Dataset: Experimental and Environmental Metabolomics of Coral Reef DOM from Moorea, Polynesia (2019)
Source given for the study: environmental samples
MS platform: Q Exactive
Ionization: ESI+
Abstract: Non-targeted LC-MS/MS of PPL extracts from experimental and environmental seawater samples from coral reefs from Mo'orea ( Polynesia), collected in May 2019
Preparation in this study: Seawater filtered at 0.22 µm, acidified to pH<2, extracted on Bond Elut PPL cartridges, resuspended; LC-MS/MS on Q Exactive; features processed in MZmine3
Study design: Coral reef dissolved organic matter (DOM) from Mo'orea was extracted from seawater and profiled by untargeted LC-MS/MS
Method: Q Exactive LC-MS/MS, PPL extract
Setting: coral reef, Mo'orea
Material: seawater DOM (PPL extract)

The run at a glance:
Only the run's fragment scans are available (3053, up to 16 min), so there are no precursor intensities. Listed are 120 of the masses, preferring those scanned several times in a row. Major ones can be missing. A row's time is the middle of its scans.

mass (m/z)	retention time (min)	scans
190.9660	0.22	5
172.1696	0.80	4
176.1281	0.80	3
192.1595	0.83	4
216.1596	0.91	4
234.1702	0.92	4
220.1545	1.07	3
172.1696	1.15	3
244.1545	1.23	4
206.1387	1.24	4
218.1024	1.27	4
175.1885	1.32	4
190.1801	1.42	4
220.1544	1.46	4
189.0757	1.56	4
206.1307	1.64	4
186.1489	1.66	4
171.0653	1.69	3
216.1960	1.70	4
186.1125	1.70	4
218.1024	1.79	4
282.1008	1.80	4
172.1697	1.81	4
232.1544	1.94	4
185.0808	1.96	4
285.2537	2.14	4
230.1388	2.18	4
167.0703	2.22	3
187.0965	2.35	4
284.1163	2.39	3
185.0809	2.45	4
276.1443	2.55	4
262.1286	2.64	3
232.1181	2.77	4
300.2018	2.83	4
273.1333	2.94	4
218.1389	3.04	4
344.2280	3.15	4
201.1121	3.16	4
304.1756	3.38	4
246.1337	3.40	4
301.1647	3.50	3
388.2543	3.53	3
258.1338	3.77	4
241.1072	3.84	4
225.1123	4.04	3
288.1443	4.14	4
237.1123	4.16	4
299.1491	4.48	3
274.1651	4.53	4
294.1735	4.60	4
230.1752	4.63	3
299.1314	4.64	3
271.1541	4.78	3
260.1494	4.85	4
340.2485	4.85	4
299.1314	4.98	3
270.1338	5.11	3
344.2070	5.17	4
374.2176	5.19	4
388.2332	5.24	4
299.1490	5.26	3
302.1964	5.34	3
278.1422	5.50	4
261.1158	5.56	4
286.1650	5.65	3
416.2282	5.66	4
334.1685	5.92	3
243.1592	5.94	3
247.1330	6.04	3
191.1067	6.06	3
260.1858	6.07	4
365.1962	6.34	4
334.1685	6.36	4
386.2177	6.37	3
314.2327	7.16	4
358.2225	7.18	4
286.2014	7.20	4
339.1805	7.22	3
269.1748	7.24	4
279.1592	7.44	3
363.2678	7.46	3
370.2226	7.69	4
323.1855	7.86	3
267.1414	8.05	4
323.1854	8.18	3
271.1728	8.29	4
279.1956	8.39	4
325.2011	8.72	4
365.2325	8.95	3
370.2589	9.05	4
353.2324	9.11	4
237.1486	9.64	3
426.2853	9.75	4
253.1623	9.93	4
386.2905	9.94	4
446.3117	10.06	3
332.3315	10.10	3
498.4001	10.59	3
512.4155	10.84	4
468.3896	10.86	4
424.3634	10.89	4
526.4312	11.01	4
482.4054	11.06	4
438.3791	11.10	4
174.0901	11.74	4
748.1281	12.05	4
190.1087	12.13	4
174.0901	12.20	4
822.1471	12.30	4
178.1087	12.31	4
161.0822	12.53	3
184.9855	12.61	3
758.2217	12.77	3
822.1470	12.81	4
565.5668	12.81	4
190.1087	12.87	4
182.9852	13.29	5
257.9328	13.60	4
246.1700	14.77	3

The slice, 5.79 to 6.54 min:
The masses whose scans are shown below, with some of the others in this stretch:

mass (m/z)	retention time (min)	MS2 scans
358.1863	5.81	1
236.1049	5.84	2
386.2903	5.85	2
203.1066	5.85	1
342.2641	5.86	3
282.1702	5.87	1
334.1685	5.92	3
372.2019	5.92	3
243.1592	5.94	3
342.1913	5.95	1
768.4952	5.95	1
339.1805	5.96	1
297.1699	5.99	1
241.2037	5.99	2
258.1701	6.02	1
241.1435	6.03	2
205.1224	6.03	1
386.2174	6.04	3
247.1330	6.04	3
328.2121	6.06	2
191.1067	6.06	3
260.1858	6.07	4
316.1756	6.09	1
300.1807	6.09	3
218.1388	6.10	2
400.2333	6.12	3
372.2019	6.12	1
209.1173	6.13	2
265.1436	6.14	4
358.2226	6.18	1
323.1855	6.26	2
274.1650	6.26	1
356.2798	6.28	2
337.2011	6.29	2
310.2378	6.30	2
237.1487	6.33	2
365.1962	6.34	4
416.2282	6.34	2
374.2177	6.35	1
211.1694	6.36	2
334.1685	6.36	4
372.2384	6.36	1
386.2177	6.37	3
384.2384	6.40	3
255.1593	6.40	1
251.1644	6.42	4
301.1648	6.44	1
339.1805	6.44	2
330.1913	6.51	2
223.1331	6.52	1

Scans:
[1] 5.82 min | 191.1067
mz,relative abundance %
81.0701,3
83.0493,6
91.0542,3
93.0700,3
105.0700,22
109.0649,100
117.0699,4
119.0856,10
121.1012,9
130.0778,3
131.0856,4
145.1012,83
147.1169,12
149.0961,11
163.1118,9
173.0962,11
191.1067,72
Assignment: Composition C12H15O2+; not identified further.
Peaks: 191.1067 precursor; 173.0962 C12H13O+ (H2O lost); 163.1118 C11H15O+ (CO lost); 147.1169 C11H15+ (CO2 lost); 145.1012 C11H13+ (CH2O2 lost); 131.0856 C10H11+ (C2H4O2 lost); 119.0856 C9H11+ (C3H4O2 lost); 117.0699 C9H9+ (C3H6O2 lost); 109.0649 C7H9O+ (C5H6O lost); 105.0700 C8H9+ (C4H6O2 lost); 83.0493 C5H7O+ (C7H8O lost)

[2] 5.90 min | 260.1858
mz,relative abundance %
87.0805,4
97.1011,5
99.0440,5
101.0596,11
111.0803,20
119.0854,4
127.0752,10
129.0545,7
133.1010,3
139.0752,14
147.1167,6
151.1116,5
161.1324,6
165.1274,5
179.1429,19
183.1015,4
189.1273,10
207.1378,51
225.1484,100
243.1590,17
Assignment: C13H26NO4+; most likely C13H22O4 as [M+NH4]+. No structure assigned.
Peaks: 243.1590 C13H23O4+ (NH3 lost); 225.1484 C13H21O3+ (H2O + NH3 lost); 207.1378 C13H19O2+ (2 H2O + NH3 lost); 189.1273 C13H17O+; 179.1429 C12H19O+; 165.1274 C11H17O+; 161.1324 C12H17+; 151.1116 C10H15O+; 147.1167 C11H15+; 139.0752 C8H11O2+; 129.0545 C6H9O3+ (C7H17NO lost); 127.0752 C7H11O2+ (C6H15NO2 lost); 111.0803 C7H11O+ (C6H15NO3 lost); 101.0596 C5H9O2+ (C8H17NO2 lost); 99.0440 C5H7O2+ (C8H19NO2 lost); 97.1011 C7H13+ (C6H13NO4 lost)

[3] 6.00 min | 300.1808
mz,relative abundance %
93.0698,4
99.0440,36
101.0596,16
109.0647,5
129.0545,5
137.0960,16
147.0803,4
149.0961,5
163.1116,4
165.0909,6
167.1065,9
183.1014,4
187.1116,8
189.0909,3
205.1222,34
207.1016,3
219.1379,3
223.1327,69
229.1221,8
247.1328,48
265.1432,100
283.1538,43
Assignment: C15H26NO5+; most likely C15H22O5 as [M+NH4]+. No structure assigned.
Candidates for C15H22O5 [M+NH4]+, with the chance of each: 2,5,8,11,14-Pentadecanepentone, CC(=O)CCC(=O)CCC(=O)CCC(=O)CCC(C)=O, p=0.13; none of these, p=0.87
Peaks: 283.1538 C15H23O5+ (NH3 lost); 265.1432 C15H21O4+ (H2O + NH3 lost); 247.1328 C15H19O3+ (2 H2O + NH3 lost); 229.1221 C15H17O2+; 223.1327 C13H19O3+ (C2H7NO2 lost); 205.1222 C13H17O2+; 187.1116 C13H15O+; 183.1014 C10H15O3+ (C5H11NO2 lost); 167.1065 C10H15O2+ (C5H11NO3 lost); 165.0909 C10H13O2+ (C5H13NO3 lost); 147.0803 C10H11O+; 137.0960 C9H13O+ (C6H13NO4 lost); 129.0545 C6H9O3+ (C9H17NO2 lost); 109.0647 C7H9O+ (C8H17NO4 lost); 101.0596 C5H9O2+ (C10H17NO3 lost); 99.0440 C5H7O2+

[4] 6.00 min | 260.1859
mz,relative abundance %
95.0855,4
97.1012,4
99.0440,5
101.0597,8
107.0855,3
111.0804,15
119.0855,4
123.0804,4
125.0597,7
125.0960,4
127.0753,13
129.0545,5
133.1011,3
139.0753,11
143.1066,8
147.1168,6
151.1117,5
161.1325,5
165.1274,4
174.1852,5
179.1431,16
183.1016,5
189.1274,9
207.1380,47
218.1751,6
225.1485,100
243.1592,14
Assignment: Composition C13H26NO4+; not identified further.
Peaks: 243.1592 C13H23O4+ (NH3 lost); 225.1485 C13H21O3+ (H2O + NH3 lost); 218.1751 C11H24NO3+ (C2H2O lost); 207.1380 C13H19O2+ (2 H2O + NH3 lost); 189.1274 C13H17O+; 183.1016 C10H15O3+; 179.1431 C12H19O+; 174.1852 C10H24NO+ (C3H2O3 lost); 161.1325 C12H17+; 151.1117 C10H15O+; 147.1168 C11H15+; 143.1066 C8H15O2+ (C5H11NO2 lost); 139.0753 C8H11O2+; 129.0545 C6H9O3+ (C7H17NO lost); 127.0753 C7H11O2+ (C6H15NO2 lost); 125.0597 C7H9O2+; 111.0804 C7H11O+ (C6H15NO3 lost); 101.0597 C5H9O2+ (C8H17NO2 lost); 99.0440 C5H7O2+ (C8H19NO2 lost); 95.0855 C7H11+ (C6H15NO4 lost)

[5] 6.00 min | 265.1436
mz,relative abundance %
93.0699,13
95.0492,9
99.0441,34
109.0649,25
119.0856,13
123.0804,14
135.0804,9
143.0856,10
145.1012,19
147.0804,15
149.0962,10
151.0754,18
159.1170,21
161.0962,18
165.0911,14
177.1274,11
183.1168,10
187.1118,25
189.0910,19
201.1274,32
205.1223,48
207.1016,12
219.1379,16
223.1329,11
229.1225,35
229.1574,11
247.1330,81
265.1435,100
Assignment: Composition C15H21O4+; not identified further.
Peaks: 265.1435 precursor; 247.1330 C15H19O3+ (H2O lost); 229.1225 C15H17O2+ (2 H2O lost); 223.1329 C13H19O3+ (C2H2O lost); 219.1379 C14H19O2+ (CH2O2 lost); 207.1016 C12H15O3+ (C3H6O lost); 205.1223 C13H17O2+ (C2H4O2 lost); 201.1274 C14H17O+ (CH2O2 + H2O lost); 189.0910 C12H13O2+ (C3H8O2 lost); 187.1118 C13H15O+ (C2H6O3 lost); 183.1168 C14H15+; 177.1274 C12H17O+ (C3H4O3 lost); 165.0911 C10H13O2+ (C5H8O2 lost); 161.0962 C11H13O+ (C4H8O3 lost); 159.1170 C12H15+ (C3H6O4 lost); 151.0754 C9H11O2+ (C6H10O2 lost); 147.0804 C10H11O+ (C5H10O3 lost); 145.1012 C11H13+ (C4H8O4 lost); 143.0856 C11H11+ (C4H10O4 lost); 119.0856 C9H11+ (C6H10O4 lost); 109.0649 C7H9O+ (C8H12O3 lost); 99.0441 C5H7O2+ (C10H14O2 lost); 95.0492 C6H7O+ (C9H14O3 lost); 93.0699 C7H9+ (C8H12O4 lost)

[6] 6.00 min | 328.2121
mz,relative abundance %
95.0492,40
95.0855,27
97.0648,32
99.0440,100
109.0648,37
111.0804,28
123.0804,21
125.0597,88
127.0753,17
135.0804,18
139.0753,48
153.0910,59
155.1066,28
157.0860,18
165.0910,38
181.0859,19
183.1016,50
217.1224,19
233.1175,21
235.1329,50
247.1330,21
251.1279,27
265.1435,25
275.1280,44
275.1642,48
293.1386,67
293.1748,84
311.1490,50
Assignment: C17H30NO5+; most likely C17H26O5 as [M+NH4]+. No structure assigned.
Peaks: 293.1748 C17H25O4+ (H2O + NH3 lost); 275.1642 C17H23O3+ (2 H2O + NH3 lost); 265.1435 C15H21O4+; 251.1279 C14H19O4+; 247.1330 C15H19O3+; 235.1329 C14H19O3+; 233.1175 C14H17O3+; 217.1224 C14H17O2+; 183.1016 C10H15O3+ (C7H15NO2 lost); 181.0859 C10H13O3+ (C7H17NO2 lost); 165.0910 C10H13O2+ (C7H17NO3 lost); 157.0860 C8H13O3+ (C9H17NO2 lost); 155.1066 C9H15O2+ (C8H15NO3 lost); 153.0910 C9H13O2+ (C8H17NO3 lost); 139.0753 C8H11O2+ (C9H19NO3 lost); 127.0753 C7H11O2+; 125.0597 C7H9O2+; 111.0804 C7H11O+; 109.0648 C7H9O+; 99.0440 C5H7O2+; 97.0648 C6H9O+; 95.0855 C7H11+; 95.0492 C6H7O+

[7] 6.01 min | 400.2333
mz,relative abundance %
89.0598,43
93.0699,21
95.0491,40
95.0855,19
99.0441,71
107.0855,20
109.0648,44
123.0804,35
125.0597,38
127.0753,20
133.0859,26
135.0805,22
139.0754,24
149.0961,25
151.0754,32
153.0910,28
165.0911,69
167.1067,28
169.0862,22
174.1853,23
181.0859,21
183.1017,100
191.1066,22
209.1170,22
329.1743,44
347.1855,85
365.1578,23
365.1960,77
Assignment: Composition C20H34NO7+; not identified further.
Peaks: 365.1960 C20H29O6+ (H2O + NH3 lost); 347.1855 C20H27O5+ (2 H2O + NH3 lost); 329.1743 C20H25O4+; 209.1170 C12H17O3+ (C8H17NO4 lost); 191.1066 C12H15O2+; 183.1017 C10H15O3+; 181.0859 C10H13O3+; 174.1853 C10H24NO+; 169.0862 C9H13O3+; 167.1067 C10H15O2+; 165.0911 C10H13O2+; 153.0910 C9H13O2+; 151.0754 C9H11O2+; 139.0754 C8H11O2+; 127.0753 C7H11O2+; 125.0597 C7H9O2+; 109.0648 C7H9O+; 107.0855 C8H11+; 99.0441 C5H7O2+; 95.0855 C7H11+; 95.0491 C6H7O+; 93.0699 C7H9+; 89.0598 C4H9O2+

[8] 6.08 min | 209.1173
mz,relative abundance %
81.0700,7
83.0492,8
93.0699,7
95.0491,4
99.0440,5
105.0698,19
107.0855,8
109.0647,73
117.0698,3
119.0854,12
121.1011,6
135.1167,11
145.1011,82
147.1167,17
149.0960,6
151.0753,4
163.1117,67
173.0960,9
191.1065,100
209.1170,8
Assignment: Composition C12H17O3+; not identified further.
Peaks: 209.1170 precursor; 191.1065 C12H15O2+ (H2O lost); 173.0960 C12H13O+ (2 H2O lost); 163.1117 C11H15O+ (CH2O2 lost); 147.1167 C11H15+ (CH2O3 lost); 145.1011 C11H13+ (CH2O2 + H2O lost); 135.1167 C10H15+ (C2H2O3 lost); 119.0854 C9H11+ (C3H6O3 lost); 109.0647 C7H9O+ (C5H8O2 lost); 107.0855 C8H11+ (C4H6O3 lost); 105.0698 C8H9+ (C4H8O3 lost); 99.0440 C5H7O2+ (C7H10O lost); 93.0699 C7H9+ (C5H8O3 lost); 83.0492 C5H7O+ (C7H10O2 lost); 81.0700 C6H9+ (C6H8O3 lost)

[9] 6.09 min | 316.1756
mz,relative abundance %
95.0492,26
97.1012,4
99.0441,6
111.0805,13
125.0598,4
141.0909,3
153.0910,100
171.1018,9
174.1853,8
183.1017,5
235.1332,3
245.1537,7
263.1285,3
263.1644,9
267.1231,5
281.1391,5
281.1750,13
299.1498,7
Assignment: C15H26NO6+; most likely C15H22O6 as [M+NH4]+. No structure assigned.
Peaks: 299.1498 C15H23O6+ (NH3 lost); 281.1391 C15H21O5+ (H2O + NH3 lost); 267.1231 C14H19O5+; 183.1017 C10H15O3+ (C5H11NO3 lost); 171.1018 C9H15O3+ (C6H11NO3 lost); 153.0910 C9H13O2+ (C6H13NO4 lost); 125.0598 C7H9O2+ (C8H17NO4 lost); 111.0805 C7H11O+; 99.0441 C5H7O2+; 95.0492 C6H7O+

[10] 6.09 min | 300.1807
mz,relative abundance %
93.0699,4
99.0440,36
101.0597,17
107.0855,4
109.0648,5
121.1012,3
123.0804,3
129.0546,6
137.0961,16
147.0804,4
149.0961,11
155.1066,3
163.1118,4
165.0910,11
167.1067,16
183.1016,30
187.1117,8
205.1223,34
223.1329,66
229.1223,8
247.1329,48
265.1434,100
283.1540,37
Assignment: C15H26NO5+; most likely C15H22O5 as [M+NH4]+. No structure assigned.
Candidates for C15H22O5 [M+NH4]+, with the chance of each: 2,5,8,11,14-Pentadecanepentone, CC(=O)CCC(=O)CCC(=O)CCC(=O)CCC(C)=O, p=0.13; none of these, p=0.87
Peaks: 283.1540 C15H23O5+ (NH3 lost); 265.1434 C15H21O4+ (H2O + NH3 lost); 247.1329 C15H19O3+ (2 H2O + NH3 lost); 229.1223 C15H17O2+; 223.1329 C13H19O3+ (C2H7NO2 lost); 205.1223 C13H17O2+; 187.1117 C13H15O+; 183.1016 C10H15O3+ (C5H11NO2 lost); 167.1067 C10H15O2+ (C5H11NO3 lost); 165.0910 C10H13O2+ (C5H13NO3 lost); 147.0804 C10H11O+; 137.0961 C9H13O+ (C6H13NO4 lost); 129.0546 C6H9O3+ (C9H17NO2 lost); 109.0648 C7H9O+ (C8H17NO4 lost); 101.0597 C5H9O2+ (C10H17NO3 lost); 99.0440 C5H7O2+; 93.0699 C7H9+

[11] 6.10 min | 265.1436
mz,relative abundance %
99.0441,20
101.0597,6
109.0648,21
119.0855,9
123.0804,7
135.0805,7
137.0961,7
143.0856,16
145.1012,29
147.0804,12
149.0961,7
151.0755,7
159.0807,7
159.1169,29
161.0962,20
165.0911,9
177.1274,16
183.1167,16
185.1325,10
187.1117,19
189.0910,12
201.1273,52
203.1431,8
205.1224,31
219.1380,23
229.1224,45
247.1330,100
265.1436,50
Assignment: Composition C15H21O4+; not identified further.
Peaks: 265.1436 precursor; 247.1330 C15H19O3+ (H2O lost); 229.1224 C15H17O2+ (2 H2O lost); 219.1380 C14H19O2+ (CH2O2 lost); 205.1224 C13H17O2+ (C2H4O2 lost); 203.1431 C14H19O+ (CH2O3 lost); 201.1273 C14H17O+ (CH2O2 + H2O lost); 189.0910 C12H13O2+ (C3H8O2 lost); 187.1117 C13H15O+ (C2H6O3 lost); 185.1325 C14H17+ (CH4O4 lost); 183.1167 C14H15+; 177.1274 C12H17O+ (C3H4O3 lost); 165.0911 C10H13O2+ (C5H8O2 lost); 161.0962 C11H13O+ (C4H8O3 lost); 159.1169 C12H15+ (C3H6O4 lost); 159.0807 C11H11O+ (C4H10O3 lost); 151.0755 C9H11O2+ (C6H10O2 lost); 147.0804 C10H11O+ (C5H10O3 lost); 145.1012 C11H13+ (C4H8O4 lost); 143.0856 C11H11+ (C4H10O4 lost); 137.0961 C9H13O+ (C6H8O3 lost); 119.0855 C9H11+ (C6H10O4 lost); 109.0648 C7H9O+ (C8H12O3 lost); 101.0597 C5H9O2+ (C10H12O2 lost); 99.0441 C5H7O2+ (C10H14O2 lost)

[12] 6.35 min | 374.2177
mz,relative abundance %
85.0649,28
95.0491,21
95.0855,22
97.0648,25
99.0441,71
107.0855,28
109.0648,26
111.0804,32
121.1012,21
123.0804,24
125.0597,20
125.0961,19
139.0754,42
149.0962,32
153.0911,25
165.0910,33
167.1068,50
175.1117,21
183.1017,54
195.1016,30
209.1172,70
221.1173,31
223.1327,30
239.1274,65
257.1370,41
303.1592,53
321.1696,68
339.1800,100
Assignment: Composition C18H32NO7+; not identified further.
Peaks: 339.1800 C18H27O6+ (H2O + NH3 lost); 321.1696 C18H25O5+ (2 H2O + NH3 lost); 303.1592 C18H23O4+; 239.1274 C13H19O4+ (C5H13NO3 lost); 223.1327 C13H19O3+ (C5H13NO4 lost); 209.1172 C12H17O3+ (C6H15NO4 lost); 195.1016 C11H15O3+ (C7H17NO4 lost); 183.1017 C10H15O3+ (C8H17NO4 lost); 175.1117 C12H15O+; 167.1068 C10H15O2+; 165.0910 C10H13O2+; 153.0911 C9H13O2+; 139.0754 C8H11O2+; 125.0961 C8H13O+; 125.0597 C7H9O2+; 111.0804 C7H11O+; 109.0648 C7H9O+; 107.0855 C8H11+; 99.0441 C5H7O2+; 97.0648 C6H9O+; 95.0855 C7H11+; 95.0491 C6H7O+; 85.0649 C5H9O+

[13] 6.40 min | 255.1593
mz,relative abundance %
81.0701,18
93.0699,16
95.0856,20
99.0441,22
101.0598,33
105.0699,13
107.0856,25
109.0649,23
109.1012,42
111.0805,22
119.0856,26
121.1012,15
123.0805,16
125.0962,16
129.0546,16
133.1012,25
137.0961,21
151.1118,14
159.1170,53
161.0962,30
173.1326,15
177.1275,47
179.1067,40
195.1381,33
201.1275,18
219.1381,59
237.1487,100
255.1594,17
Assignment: Level 3: related to the [M+H]+ ion of 7-methylidene-10-oxo-4-propan-2-ylundec-5-enoic acid, C=C(C=CC(CCC(=O)O)C(C)C)CCC(C)=O, with +O -CH2 (+1.9793 Da). (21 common, 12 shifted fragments) Likely C14H22O4, observed as [M+H]+. The scaffold is a hypothesis.
Peaks: 255.1594 precursor; 237.1487 C14H21O3+ (H2O lost); 219.1381 C14H19O2+ (2 H2O lost); 201.1275 C14H17O+ (3 H2O lost); 195.1381 C12H19O2+ (C2H4O2 lost); 179.1067 C11H15O2+ (C3H8O2 lost); 177.1275 C12H17O+ (C2H6O3 lost); 173.1326 C13H17+; 161.0962 C11H13O+; 159.1170 C12H15+; 151.1118 C10H15O+ (C4H8O3 lost); 137.0961 C9H13O+ (C5H10O3 lost); 129.0546 C6H9O3+ (C8H14O lost); 119.0856 C9H11+ (C5H12O4 lost); 111.0805 C7H11O+ (C7H12O3 lost); 109.1012 C8H13+ (C6H10O4 lost); 109.0649 C7H9O+ (C7H14O3 lost); 107.0856 C8H11+ (C6H12O4 lost); 105.0699 C8H9+ (C6H14O4 lost); 101.0598 C5H9O2+ (C9H14O2 lost); 99.0441 C5H7O2+ (C9H16O2 lost); 95.0856 C7H11+ (C7H12O4 lost); 93.0699 C7H9+ (C7H14O4 lost); 81.0701 C6H9+ (C8H14O4 lost)

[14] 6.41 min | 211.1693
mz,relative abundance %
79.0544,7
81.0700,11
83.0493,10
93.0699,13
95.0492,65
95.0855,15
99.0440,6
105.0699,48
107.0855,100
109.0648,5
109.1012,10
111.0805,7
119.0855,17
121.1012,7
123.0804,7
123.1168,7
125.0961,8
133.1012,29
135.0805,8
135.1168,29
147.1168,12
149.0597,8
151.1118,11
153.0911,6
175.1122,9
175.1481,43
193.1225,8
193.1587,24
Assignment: C13H23O2+; most likely C13H22O2 as [M+H]+. No structure assigned.
Peaks: 193.1587 C13H21O+ (H2O lost); 175.1481 C13H19+ (2 H2O lost); 153.0911 C9H13O2+ (C4H10 lost); 151.1118 C10H15O+ (C3H8O lost); 147.1168 C11H15+; 135.1168 C10H15+ (C3H8O2 lost); 125.0961 C8H13O+ (C5H10O lost); 123.1168 C9H15+ (C4H8O2 lost); 111.0805 C7H11O+ (C6H12O lost); 109.1012 C8H13+ (C5H10O2 lost); 109.0648 C7H9O+ (C6H14O lost); 107.0855 C8H11+ (C5H12O2 lost); 105.0699 C8H9+; 99.0440 C5H7O2+ (C8H16 lost); 95.0855 C7H11+ (C6H12O2 lost); 95.0492 C6H7O+ (C7H16O lost); 93.0699 C7H9+ (C6H14O2 lost); 83.0493 C5H7O+ (C8H16O lost); 81.0700 C6H9+ (C7H14O2 lost); 79.0544 C6H7+ (C7H16O2 lost)

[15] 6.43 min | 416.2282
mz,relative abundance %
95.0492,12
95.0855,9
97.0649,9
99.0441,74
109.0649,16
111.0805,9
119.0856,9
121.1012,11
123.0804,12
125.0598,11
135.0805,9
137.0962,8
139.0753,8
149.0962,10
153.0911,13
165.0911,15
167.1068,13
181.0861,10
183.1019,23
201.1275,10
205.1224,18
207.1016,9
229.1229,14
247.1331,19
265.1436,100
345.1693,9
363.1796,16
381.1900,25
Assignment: C20H34NO8+; most likely C20H30O8 as [M+NH4]+. No structure assigned.
Peaks: 381.1900 C20H29O7+ (H2O + NH3 lost); 363.1796 C20H27O6+ (2 H2O + NH3 lost); 345.1693 C20H25O5+; 265.1436 C15H21O4+ (C5H13NO4 lost); 207.1016 C12H15O3+; 205.1224 C13H17O2+; 201.1275 C14H17O+; 183.1019 C10H15O3+; 181.0861 C10H13O3+; 167.1068 C10H15O2+; 165.0911 C10H13O2+; 153.0911 C9H13O2+; 139.0753 C8H11O2+; 137.0962 C9H13O+; 125.0598 C7H9O2+; 119.0856 C9H11+; 111.0805 C7H11O+; 109.0649 C7H9O+; 99.0441 C5H7O2+; 97.0649 C6H9O+; 95.0855 C7H11+; 95.0492 C6H7O+

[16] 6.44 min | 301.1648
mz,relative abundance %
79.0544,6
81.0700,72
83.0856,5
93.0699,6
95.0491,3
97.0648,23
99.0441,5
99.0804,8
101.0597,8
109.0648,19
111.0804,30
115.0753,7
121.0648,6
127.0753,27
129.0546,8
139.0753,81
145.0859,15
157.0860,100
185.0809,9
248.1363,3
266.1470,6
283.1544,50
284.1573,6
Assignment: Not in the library, but it fragments like ascr#7 (CC(CCC=CC(=O)O)OC1OC(C)C(O)CC1O) offset by +26.0157 = +C2H2. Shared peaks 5, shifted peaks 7. Likely C15H24O6, observed as [M+H]+. The formula is firmer than the structure.
Peaks: 283.1544 C15H23O5+ (H2O lost); 157.0860 C8H13O3+ (C7H12O3 lost); 145.0859 C7H13O3+ (C8H12O3 lost); 139.0753 C8H11O2+ (C7H14O4 lost); 127.0753 C7H11O2+ (C8H14O4 lost); 121.0648 C8H9O+ (C7H16O5 lost); 111.0804 C7H11O+ (C8H14O5 lost); 109.0648 C7H9O+ (C8H16O5 lost); 95.0491 C6H7O+; 83.0856 C6H11+; 81.0700 C6H9+

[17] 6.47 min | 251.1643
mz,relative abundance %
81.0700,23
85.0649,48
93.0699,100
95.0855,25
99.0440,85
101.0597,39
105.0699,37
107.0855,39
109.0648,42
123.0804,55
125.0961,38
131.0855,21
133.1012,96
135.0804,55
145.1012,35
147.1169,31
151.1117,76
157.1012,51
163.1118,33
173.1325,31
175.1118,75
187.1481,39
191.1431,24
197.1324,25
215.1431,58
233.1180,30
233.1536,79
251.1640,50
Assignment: Composition C15H23O3+; not identified further.
Peaks: 251.1640 precursor; 233.1536 C15H21O2+ (H2O lost); 215.1431 C15H19O+ (2 H2O lost); 197.1324 C15H17+ (3 H2O lost); 191.1431 C13H19O+ (C2H4O2 lost); 187.1481 C14H19+ (CH2O2 + H2O lost); 175.1118 C12H15O+ (C3H8O2 lost); 173.1325 C13H17+ (C2H6O3 lost); 163.1118 C11H15O+ (C4H8O2 lost); 157.1012 C12H13+; 151.1117 C10H15O+ (C5H8O2 lost); 147.1169 C11H15+ (C4H8O3 lost); 145.1012 C11H13+ (C4H10O3 lost); 131.0855 C10H11+ (C5H12O3 lost); 125.0961 C8H13O+ (C7H10O2 lost); 109.0648 C7H9O+ (C8H14O2 lost); 107.0855 C8H11+ (C7H12O3 lost); 105.0699 C8H9+ (C7H14O3 lost); 101.0597 C5H9O2+ (C10H14O lost); 99.0440 C5H7O2+ (C10H16O lost); 95.0855 C7H11+ (C8H12O3 lost); 93.0699 C7H9+ (C8H14O3 lost); 85.0649 C5H9O+ (C10H14O2 lost); 81.0700 C6H9+ (C9H14O3 lost)

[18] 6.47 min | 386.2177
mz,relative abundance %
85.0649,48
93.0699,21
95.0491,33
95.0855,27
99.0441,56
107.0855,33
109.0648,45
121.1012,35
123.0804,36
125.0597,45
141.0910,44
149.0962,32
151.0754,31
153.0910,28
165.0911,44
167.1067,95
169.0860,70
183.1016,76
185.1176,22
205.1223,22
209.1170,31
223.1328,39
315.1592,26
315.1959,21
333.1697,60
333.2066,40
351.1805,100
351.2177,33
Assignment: Composition C19H32NO7+; not identified further.
Peaks: 351.1805 C19H27O6+ (H2O + NH3 lost); 333.1697 C19H25O5+ (2 H2O + NH3 lost); 315.1592 C19H23O4+; 223.1328 C13H19O3+ (C6H13NO4 lost); 209.1170 C12H17O3+ (C7H15NO4 lost); 205.1223 C13H17O2+ (C6H15NO5 lost); 185.1176 C10H17O3+; 183.1016 C10H15O3+; 169.0860 C9H13O3+; 167.1067 C10H15O2+; 165.0911 C10H13O2+; 153.0910 C9H13O2+; 151.0754 C9H11O2+; 141.0910 C8H13O2+; 125.0597 C7H9O2+; 109.0648 C7H9O+; 107.0855 C8H11+; 99.0441 C5H7O2+; 95.0855 C7H11+; 95.0491 C6H7O+; 93.0699 C7H9+; 85.0649 C5H9O+

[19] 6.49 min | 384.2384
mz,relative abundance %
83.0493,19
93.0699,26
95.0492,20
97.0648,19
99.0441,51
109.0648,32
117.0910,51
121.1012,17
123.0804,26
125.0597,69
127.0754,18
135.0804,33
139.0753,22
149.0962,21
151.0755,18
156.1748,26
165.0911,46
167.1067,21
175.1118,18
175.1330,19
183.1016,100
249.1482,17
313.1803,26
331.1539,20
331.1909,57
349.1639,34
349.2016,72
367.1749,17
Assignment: Composition C20H34NO6+; not identified further.
Peaks: 349.2016 C20H29O5+ (H2O + NH3 lost); 331.1909 C20H27O4+ (2 H2O + NH3 lost); 313.1803 C20H25O3+; 249.1482 C15H21O3+ (C5H13NO3 lost); 183.1016 C10H15O3+; 175.1330 C9H19O3+; 175.1118 C12H15O+; 167.1067 C10H15O2+; 165.0911 C10H13O2+; 156.1748 C10H22N+; 151.0755 C9H11O2+; 139.0753 C8H11O2+; 127.0754 C7H11O2+; 125.0597 C7H9O2+; 117.0910 C6H13O2+; 109.0648 C7H9O+; 99.0441 C5H7O2+; 97.0648 C6H9O+; 95.0492 C6H7O+; 93.0699 C7H9+; 83.0493 C5H7O+

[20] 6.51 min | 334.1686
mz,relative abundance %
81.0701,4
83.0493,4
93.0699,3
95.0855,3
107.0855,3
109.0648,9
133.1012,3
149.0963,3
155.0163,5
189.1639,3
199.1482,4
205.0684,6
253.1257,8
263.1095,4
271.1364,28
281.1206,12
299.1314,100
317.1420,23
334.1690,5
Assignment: C15H28NO5S+; most likely C15H24O5S as [M+NH4]+. No structure assigned.
Peaks: 334.1690 precursor; 317.1420 C15H25O5S+ (NH3 lost); 299.1314 C15H23O4S+ (H2O + NH3 lost); 281.1206 C15H21O3S+ (2 H2O + NH3 lost); 271.1364 C14H23O3S+ (CH5NO2 lost); 253.1257 C14H21O2S+; 205.0684 C12H13OS+; 155.0163 C7H7O2S+; 109.0648 C7H9O+

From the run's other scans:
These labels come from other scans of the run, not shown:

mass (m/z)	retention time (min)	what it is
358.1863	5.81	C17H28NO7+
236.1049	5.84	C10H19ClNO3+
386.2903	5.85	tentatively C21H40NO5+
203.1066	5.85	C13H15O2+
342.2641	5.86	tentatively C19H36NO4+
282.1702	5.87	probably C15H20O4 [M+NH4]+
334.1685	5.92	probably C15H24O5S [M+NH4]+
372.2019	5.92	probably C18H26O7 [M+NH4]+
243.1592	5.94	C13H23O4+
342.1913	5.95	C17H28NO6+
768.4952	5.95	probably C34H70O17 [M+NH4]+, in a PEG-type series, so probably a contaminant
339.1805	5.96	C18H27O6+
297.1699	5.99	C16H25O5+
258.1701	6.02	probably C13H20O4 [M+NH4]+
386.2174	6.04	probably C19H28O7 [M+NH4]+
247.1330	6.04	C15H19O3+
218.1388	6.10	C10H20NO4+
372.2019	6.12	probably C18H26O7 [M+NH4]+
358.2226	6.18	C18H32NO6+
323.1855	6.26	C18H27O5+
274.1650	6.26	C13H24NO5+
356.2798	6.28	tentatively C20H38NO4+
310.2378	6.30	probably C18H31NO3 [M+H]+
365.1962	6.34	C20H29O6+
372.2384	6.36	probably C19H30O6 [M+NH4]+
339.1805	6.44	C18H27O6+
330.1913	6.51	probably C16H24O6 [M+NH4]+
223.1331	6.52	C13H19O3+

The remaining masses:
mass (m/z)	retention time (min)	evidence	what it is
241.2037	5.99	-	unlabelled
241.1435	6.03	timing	probably [M+H]+ of the molecule that gives 258.1701 (C13H20O4)
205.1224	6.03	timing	probably [M+H-2H2O]+ of the molecule that gives 258.1701 (C13H20O4)
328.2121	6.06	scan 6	probably C17H26O5 [M+NH4]+
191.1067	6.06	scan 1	C12H15O2+
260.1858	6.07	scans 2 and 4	probably C13H22O4 [M+NH4]+
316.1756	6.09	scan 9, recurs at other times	probably C15H22O6 [M+NH4]+ (perhaps background, or a peak's tail)
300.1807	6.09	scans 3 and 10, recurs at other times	probably C15H22O5 [M+NH4]+ (perhaps background, or a peak's tail)
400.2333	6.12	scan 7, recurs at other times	C20H34NO7+ (perhaps background, or a peak's tail)
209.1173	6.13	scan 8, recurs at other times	C12H17O3+ (perhaps background, or a peak's tail)
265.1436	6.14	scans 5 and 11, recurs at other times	C15H21O4+ (perhaps background, or a peak's tail)
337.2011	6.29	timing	probably [M+H-H2O]+ of the molecule that gives 372.2384 (C19H30O6)
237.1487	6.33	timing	probably [M+H-H2O]+ of the molecule that gives 255.1593 (C14H22O4)
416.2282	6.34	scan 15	probably C20H30O8 [M+NH4]+
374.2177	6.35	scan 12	C18H32NO7+
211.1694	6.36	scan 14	probably C13H22O2 [M+H]+
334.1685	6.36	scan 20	probably C15H24O5S [M+NH4]+
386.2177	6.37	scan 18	C19H32NO7+
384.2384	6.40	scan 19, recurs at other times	C20H34NO6+ (perhaps background, or a peak's tail)
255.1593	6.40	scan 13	probably C14H22O4 [M+H]+
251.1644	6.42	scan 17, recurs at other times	C15H23O3+ (perhaps background, or a peak's tail)
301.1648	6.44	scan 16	probably C15H24O6 [M+H]+

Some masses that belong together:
- At 6.02 min, 3 masses probably come from one molecule, C13H20O4: 258.1701 [M+NH4]+, 241.1435 [M+H]+ and 205.1224 [M+H-2H2O]+.
- At 6.36 min, 2 masses probably come from one molecule, C19H30O6: 372.2384 [M+NH4]+ and 337.2011 [M+H-H2O]+.
- At 6.40 min, 2 masses probably come from one molecule, C14H22O4: 255.1593 [M+H]+ and 237.1487 [M+H-H2O]+.